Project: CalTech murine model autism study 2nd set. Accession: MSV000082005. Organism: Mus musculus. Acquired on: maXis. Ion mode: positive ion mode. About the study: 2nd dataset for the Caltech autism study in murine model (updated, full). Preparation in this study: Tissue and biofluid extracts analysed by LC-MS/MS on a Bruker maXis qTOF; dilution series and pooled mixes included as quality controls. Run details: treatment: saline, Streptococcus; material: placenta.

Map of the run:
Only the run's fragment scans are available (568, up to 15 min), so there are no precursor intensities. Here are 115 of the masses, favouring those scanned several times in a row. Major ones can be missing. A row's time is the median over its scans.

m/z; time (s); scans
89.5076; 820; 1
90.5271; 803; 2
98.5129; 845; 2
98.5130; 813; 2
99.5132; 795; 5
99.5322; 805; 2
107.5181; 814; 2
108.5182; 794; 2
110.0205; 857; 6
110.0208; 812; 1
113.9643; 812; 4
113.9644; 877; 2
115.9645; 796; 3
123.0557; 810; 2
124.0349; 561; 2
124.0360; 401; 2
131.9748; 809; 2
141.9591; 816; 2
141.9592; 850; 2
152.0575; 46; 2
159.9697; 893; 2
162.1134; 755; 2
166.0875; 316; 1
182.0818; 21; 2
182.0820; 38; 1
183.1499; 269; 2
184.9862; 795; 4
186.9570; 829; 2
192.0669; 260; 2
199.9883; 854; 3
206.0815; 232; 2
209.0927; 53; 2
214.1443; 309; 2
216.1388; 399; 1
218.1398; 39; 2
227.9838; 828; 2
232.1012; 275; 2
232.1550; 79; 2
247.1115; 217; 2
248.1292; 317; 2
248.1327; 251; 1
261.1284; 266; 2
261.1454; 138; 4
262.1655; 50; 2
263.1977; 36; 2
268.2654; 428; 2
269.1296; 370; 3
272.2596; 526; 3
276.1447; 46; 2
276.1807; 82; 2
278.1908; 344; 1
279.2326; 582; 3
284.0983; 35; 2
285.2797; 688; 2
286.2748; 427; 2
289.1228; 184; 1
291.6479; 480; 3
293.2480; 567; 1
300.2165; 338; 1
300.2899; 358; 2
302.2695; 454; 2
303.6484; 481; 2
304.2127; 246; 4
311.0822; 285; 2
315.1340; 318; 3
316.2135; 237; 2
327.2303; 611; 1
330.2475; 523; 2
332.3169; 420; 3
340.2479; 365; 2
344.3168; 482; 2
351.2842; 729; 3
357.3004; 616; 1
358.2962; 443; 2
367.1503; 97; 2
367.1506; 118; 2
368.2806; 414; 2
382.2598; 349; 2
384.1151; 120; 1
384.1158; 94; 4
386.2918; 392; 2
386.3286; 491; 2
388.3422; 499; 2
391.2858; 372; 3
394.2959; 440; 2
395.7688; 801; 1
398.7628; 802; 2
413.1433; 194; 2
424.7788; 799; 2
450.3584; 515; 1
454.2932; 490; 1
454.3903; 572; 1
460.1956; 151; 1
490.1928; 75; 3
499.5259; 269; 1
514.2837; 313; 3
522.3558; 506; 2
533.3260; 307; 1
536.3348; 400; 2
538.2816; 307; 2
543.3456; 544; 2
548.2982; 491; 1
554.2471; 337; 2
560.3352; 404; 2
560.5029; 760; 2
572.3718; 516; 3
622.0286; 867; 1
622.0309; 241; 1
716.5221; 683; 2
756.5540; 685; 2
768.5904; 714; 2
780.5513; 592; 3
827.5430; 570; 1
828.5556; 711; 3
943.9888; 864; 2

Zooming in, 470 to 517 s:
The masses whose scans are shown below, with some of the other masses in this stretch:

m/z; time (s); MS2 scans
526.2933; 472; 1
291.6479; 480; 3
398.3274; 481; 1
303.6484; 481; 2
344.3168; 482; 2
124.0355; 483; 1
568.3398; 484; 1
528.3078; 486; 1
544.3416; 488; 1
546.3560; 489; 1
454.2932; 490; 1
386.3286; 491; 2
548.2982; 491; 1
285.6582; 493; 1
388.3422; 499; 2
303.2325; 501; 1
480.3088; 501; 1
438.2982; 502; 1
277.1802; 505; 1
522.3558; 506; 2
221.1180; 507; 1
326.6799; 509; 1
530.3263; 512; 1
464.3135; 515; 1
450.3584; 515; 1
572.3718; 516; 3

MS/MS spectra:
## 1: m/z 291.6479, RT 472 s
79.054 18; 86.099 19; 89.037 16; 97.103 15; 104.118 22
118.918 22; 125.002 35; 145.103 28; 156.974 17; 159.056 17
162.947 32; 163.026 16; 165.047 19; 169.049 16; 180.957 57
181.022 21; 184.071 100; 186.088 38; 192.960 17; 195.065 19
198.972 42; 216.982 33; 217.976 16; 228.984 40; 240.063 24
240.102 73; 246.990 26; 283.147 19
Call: Fragments with one fitting formula: 79.054 C6H7+.

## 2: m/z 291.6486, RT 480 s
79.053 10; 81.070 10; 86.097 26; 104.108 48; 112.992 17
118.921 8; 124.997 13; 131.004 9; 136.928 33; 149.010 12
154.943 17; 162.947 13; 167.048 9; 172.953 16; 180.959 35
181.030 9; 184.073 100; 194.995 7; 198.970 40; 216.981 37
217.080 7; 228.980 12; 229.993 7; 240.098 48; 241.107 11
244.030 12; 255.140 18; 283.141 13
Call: Fragments with one fitting formula: 86.097 C5H12N+, 81.070 C6H9+.

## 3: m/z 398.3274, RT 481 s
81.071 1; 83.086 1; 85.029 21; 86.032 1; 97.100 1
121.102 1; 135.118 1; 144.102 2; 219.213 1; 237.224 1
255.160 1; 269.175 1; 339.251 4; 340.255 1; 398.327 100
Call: Fragments are those of a acylcarnitine. Mass fits CAR 16:1, C23H43NO4, as [M+H]+.
Assigned peaks:
- m/z 81.071 C6H9+
- m/z 85.029 C4H5O2+
- m/z 144.102 C7H14NO2+
- m/z 398.327 C23H44NO4+ precursor

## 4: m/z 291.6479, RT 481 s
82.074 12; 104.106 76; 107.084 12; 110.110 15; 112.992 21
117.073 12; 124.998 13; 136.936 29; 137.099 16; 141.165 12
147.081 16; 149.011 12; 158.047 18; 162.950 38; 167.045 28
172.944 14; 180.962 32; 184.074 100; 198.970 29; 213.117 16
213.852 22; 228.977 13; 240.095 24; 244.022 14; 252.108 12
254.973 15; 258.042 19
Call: Unassigned.

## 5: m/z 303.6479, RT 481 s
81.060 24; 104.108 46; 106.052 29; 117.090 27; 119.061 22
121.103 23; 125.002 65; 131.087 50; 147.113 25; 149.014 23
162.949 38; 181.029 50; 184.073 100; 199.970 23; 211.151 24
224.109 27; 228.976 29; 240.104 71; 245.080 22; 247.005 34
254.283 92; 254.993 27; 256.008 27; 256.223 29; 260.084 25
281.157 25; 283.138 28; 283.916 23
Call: Not annotated.

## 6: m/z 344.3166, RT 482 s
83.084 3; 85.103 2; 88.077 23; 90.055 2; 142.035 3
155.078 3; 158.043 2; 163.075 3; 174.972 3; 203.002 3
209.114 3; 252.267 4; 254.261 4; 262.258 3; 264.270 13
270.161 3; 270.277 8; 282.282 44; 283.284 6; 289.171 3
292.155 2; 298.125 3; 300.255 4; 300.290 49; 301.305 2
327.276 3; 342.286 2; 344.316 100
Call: Ion formula C20H42NO3+; adduct and structure open. Confidence 1.00.
Ranked candidates for C20H41NO3 [M+H]+:
- 4-(hydroxymethyl)-2-methyl-6-tetradecyl-1,3-oxazinan-5-ol, CCCCCCCCCCCCCCC1OC(C)NC(CO)C1O: 10%
- none of these: 90%
Assigned peaks:
- m/z 85.103 C6H13+
- m/z 88.077 C4H10NO+
- m/z 90.055 C3H8NO2+
- m/z 264.270 C18H34N+
- m/z 282.282 C18H36NO+ (loss of C2H6O2)
- m/z 300.255 C17H34NO3+ (loss of C3H8)
- m/z 300.290 C18H38NO2+ (loss of C2H4O)
- m/z 344.316 C20H42NO3+ precursor

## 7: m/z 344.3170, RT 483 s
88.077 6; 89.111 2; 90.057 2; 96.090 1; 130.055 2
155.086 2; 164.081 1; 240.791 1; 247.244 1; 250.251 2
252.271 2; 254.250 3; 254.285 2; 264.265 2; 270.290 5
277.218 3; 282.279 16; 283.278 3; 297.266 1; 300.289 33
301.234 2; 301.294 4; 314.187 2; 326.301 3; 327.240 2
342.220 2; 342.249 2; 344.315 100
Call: Tentative formulas, best first: C20H42NO3+ 0.60. If right, neutral C20H41NO3, [M+H]+. Under C20H42NO3+: peaks explained: 300.289 C18H38NO2+, 282.279 C18H36NO+, 254.285 C17H36N+, 254.250 C16H32NO+, 247.244 C18H31+, 88.077 C4H10NO+.

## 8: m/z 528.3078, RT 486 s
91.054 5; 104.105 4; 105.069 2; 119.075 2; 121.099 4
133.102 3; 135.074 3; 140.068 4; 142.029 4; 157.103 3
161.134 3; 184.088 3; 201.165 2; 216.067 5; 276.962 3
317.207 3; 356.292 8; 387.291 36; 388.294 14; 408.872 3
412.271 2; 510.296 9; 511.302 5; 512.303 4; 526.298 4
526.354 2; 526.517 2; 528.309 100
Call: Level 3: LPE 22:5 | C27H46NO7P | [M+H]+.
Assigned peaks:
- m/z 91.054 C7H7+
- m/z 105.069 C8H9+
- m/z 133.102 C10H13+
- m/z 161.134 C12H17+
- m/z 201.165 C15H21+
- m/z 216.067 C12H10NO3+
- m/z 387.291 C25H39O3+
- m/z 528.309 C27H47NO7P+ precursor

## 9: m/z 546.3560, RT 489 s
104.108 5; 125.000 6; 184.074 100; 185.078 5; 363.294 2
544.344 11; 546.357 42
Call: Level 3: LPC 20:3 | C28H52NO7P | [M+H]+.
Assigned peaks:
- m/z 125.000 C2H6O4P+
- m/z 184.074 C5H15NO4P+
- m/z 546.357 C28H53NO7P+ precursor

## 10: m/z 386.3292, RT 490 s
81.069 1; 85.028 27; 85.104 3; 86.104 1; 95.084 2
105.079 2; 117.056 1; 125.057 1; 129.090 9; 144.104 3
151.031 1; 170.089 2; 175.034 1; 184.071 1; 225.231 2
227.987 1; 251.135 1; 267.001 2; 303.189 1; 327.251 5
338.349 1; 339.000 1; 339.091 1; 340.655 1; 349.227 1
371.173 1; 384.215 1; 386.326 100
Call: Ion formula C22H44NO4+; adduct and structure open. A better scan would help confirm this. Confidence 0.94.
Assigned peaks:
- m/z 85.028 C4H5O2+
- m/z 386.326 C22H44NO4+ precursor

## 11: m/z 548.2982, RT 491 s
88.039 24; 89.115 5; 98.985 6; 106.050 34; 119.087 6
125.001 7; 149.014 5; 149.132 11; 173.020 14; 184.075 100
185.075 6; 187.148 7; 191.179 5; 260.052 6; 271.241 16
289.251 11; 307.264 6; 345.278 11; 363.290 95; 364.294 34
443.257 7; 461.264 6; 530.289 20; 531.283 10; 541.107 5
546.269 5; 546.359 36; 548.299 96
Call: A weak lead: LPS 20:3, C26H46NO9P, [M+H]+. Confidence 0.88.
Assigned peaks:
- m/z 88.039 C3H6NO2+
- m/z 98.985 H4O4P+
- m/z 106.050 C3H8NO3+
- m/z 119.087 C9H11+
- m/z 125.001 C2H6O4P+
- m/z 184.075 C5H15NO4P+
- m/z 260.052 C6H15NO8P+
- m/z 307.264 C20H35O2+
- m/z 363.290 C23H39O3+
- m/z 443.257 C23H40O6P+
- m/z 530.289 C26H45NO8P+ (loss of H2O)
- m/z 548.299 C26H47NO9P+ precursor

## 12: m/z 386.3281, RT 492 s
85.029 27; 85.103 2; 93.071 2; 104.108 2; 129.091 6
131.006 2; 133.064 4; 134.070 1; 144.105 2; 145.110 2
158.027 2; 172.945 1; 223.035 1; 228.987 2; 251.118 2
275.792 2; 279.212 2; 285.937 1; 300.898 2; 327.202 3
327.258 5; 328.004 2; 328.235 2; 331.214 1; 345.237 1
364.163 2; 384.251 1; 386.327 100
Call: Tentative composition C22H44NO4+. Confidence 0.79. Class: Fatty Acyls.
Assigned peaks:
- m/z 85.029 C4H5O2+
- m/z 104.108 C5H14NO+
- m/z 129.091 C7H13O2+
- m/z 386.327 C22H44NO4+ precursor

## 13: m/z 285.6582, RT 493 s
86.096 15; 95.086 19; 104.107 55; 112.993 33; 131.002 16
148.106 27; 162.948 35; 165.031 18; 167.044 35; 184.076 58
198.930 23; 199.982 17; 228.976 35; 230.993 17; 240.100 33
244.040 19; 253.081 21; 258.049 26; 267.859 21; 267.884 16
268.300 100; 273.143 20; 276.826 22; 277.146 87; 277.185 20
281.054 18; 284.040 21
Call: Unknown.

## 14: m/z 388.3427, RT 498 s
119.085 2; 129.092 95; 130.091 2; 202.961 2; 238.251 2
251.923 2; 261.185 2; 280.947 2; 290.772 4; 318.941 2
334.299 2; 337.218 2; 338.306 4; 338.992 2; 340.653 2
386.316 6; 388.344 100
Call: Tentative composition C22H46NO4+. Confidence 0.53.
Assigned peaks:
- m/z 129.092 C7H13O2+
- m/z 388.344 C22H46NO4+ precursor

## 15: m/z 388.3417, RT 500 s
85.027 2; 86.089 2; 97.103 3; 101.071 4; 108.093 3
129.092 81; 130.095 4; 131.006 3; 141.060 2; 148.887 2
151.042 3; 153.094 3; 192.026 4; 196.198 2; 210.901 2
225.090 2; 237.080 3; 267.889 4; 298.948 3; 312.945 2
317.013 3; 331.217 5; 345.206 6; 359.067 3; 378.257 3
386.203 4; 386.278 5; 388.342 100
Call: Tentative formulas, best first: C22H46NO4+ 0.16.

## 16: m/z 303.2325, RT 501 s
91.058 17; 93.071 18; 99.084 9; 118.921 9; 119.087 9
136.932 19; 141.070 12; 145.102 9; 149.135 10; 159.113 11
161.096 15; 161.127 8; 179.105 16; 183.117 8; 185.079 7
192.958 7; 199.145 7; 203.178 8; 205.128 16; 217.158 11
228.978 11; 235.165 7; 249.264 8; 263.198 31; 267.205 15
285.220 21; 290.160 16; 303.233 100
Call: Ion formula C20H31O2+; adduct and structure open.

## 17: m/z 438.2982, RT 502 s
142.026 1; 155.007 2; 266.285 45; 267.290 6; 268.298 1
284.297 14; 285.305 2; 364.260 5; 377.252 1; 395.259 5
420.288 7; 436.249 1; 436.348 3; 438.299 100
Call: Tentative: LPE O-16:1 (C21H44NO6P, [M+H]+). Compound class: ether lysophosphatidylethanolamine.
Assigned peaks:
- m/z 266.285 C18H36N+
- m/z 284.297 C18H38NO+
- m/z 420.288 C21H43NO5P+ (loss of H2O)
- m/z 438.299 C21H45NO6P+ precursor

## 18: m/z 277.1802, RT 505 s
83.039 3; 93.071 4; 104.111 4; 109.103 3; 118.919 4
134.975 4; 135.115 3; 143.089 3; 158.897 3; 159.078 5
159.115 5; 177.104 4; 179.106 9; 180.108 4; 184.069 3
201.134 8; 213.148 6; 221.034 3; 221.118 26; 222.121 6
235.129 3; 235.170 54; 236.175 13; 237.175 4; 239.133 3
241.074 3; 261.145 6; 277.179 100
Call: C17H25O3+; most likely C17H24O3 as [M+H]+. No structure assigned. Confidence 0.79.
Assigned peaks:
- m/z 93.071 C7H9+
- m/z 213.148 C12H21O3+ (loss of C5H4)
- m/z 221.118 C13H17O3+ (loss of C4H8)
- m/z 235.170 C15H23O2+ (loss of C2H2O)
- m/z 277.179 C17H25O3+ precursor

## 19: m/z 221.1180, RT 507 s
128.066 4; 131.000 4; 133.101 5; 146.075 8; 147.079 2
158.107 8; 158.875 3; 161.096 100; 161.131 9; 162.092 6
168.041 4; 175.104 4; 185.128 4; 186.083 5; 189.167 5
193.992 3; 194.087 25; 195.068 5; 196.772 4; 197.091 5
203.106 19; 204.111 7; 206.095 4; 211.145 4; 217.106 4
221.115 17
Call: C13H17O3+; most likely C13H16O3 as [M+H]+. No structure assigned. Confidence 0.81.
Assigned peaks:
- m/z 133.101 C10H13+ (loss of C3H4O3)
- m/z 161.096 C11H13O+ (loss of C2H4O2)
- m/z 203.106 C13H15O2+ (loss of H2O)

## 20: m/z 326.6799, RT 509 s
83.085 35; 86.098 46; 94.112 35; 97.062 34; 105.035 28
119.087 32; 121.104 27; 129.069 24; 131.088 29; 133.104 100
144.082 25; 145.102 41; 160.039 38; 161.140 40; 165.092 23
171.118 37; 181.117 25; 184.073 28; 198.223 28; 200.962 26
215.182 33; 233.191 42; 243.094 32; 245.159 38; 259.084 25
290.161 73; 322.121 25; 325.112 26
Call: Fragments with one fitting formula: 83.085 C6H11+.

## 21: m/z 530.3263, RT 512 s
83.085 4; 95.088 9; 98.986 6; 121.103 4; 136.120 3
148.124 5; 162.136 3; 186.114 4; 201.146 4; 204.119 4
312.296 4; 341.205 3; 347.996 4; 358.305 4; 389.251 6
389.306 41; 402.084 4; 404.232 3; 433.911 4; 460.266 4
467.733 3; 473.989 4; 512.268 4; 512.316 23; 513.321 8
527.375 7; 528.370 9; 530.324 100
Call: [M+H]+ of LPE 22:4, C27H48NO7P (rule-based lipid annotation). Double-bond position and branching are not determined.
Assigned peaks:
- m/z 83.085 C6H11+
- m/z 186.114 C9H16NO3+
- m/z 389.306 C25H41O3+
- m/z 512.316 C27H47NO6P+ (loss of H2O)
- m/z 530.324 C27H49NO7P+ precursor

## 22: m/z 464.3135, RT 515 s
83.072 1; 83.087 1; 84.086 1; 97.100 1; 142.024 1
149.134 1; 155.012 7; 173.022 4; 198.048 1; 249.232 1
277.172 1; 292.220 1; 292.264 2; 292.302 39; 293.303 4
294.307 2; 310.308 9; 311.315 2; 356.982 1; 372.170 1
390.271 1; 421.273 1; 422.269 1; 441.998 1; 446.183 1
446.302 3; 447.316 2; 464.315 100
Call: A weak lead: LPE O-18:2, C23H46NO6P, [M+H]+. A better scan would help confirm this. Confidence 0.60.
Assigned peaks:
- m/z 173.022 C3H10O6P+
- m/z 292.264 C19H34NO+
- m/z 292.302 C20H38N+
- m/z 446.302 C23H45NO5P+ (loss of H2O)
- m/z 464.315 C23H47NO6P+ precursor

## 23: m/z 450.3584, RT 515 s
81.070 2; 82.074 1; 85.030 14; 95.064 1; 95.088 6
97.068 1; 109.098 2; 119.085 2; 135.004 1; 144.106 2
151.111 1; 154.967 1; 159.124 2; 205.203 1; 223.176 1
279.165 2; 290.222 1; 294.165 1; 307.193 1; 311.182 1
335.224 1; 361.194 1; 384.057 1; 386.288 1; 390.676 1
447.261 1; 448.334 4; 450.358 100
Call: Ion formula C27H48NO4+; adduct and structure open.

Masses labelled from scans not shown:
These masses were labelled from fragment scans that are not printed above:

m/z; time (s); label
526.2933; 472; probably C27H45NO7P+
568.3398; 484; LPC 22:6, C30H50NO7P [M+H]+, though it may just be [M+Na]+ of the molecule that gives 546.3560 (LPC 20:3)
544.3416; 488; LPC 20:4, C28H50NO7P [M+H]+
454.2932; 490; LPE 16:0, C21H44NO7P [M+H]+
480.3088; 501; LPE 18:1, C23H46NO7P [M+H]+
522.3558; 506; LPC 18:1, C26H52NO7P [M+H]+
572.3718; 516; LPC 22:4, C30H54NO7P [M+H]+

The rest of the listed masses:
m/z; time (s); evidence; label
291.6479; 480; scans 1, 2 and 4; no label
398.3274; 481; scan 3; CAR 16:1, C23H43NO4 [M+H]+
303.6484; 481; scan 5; no label
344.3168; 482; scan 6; C20H42NO3+
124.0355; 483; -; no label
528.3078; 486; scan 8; LPE 22:5, C27H46NO7P [M+H]+
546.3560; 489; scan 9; LPC 20:3, C28H52NO7P [M+H]+
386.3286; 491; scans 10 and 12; probably C22H44NO4+
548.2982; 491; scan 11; tentatively LPS 20:3, C26H46NO9P [M+H]+
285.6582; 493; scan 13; no label
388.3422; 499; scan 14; tentatively C22H46NO4+
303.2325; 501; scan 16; probably C20H31O2+
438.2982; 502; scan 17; tentatively LPE O-16:1 or an isomer, C21H44NO6P [M+H]+
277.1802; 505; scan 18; probably C17H24O3 [M+H]+
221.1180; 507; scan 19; probably C13H16O3 [M+H]+
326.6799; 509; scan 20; no label
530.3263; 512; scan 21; LPE 22:4, C27H48NO7P [M+H]+
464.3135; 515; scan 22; tentatively LPE O-18:2, C23H46NO6P [M+H]+
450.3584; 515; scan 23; probably C27H48NO4+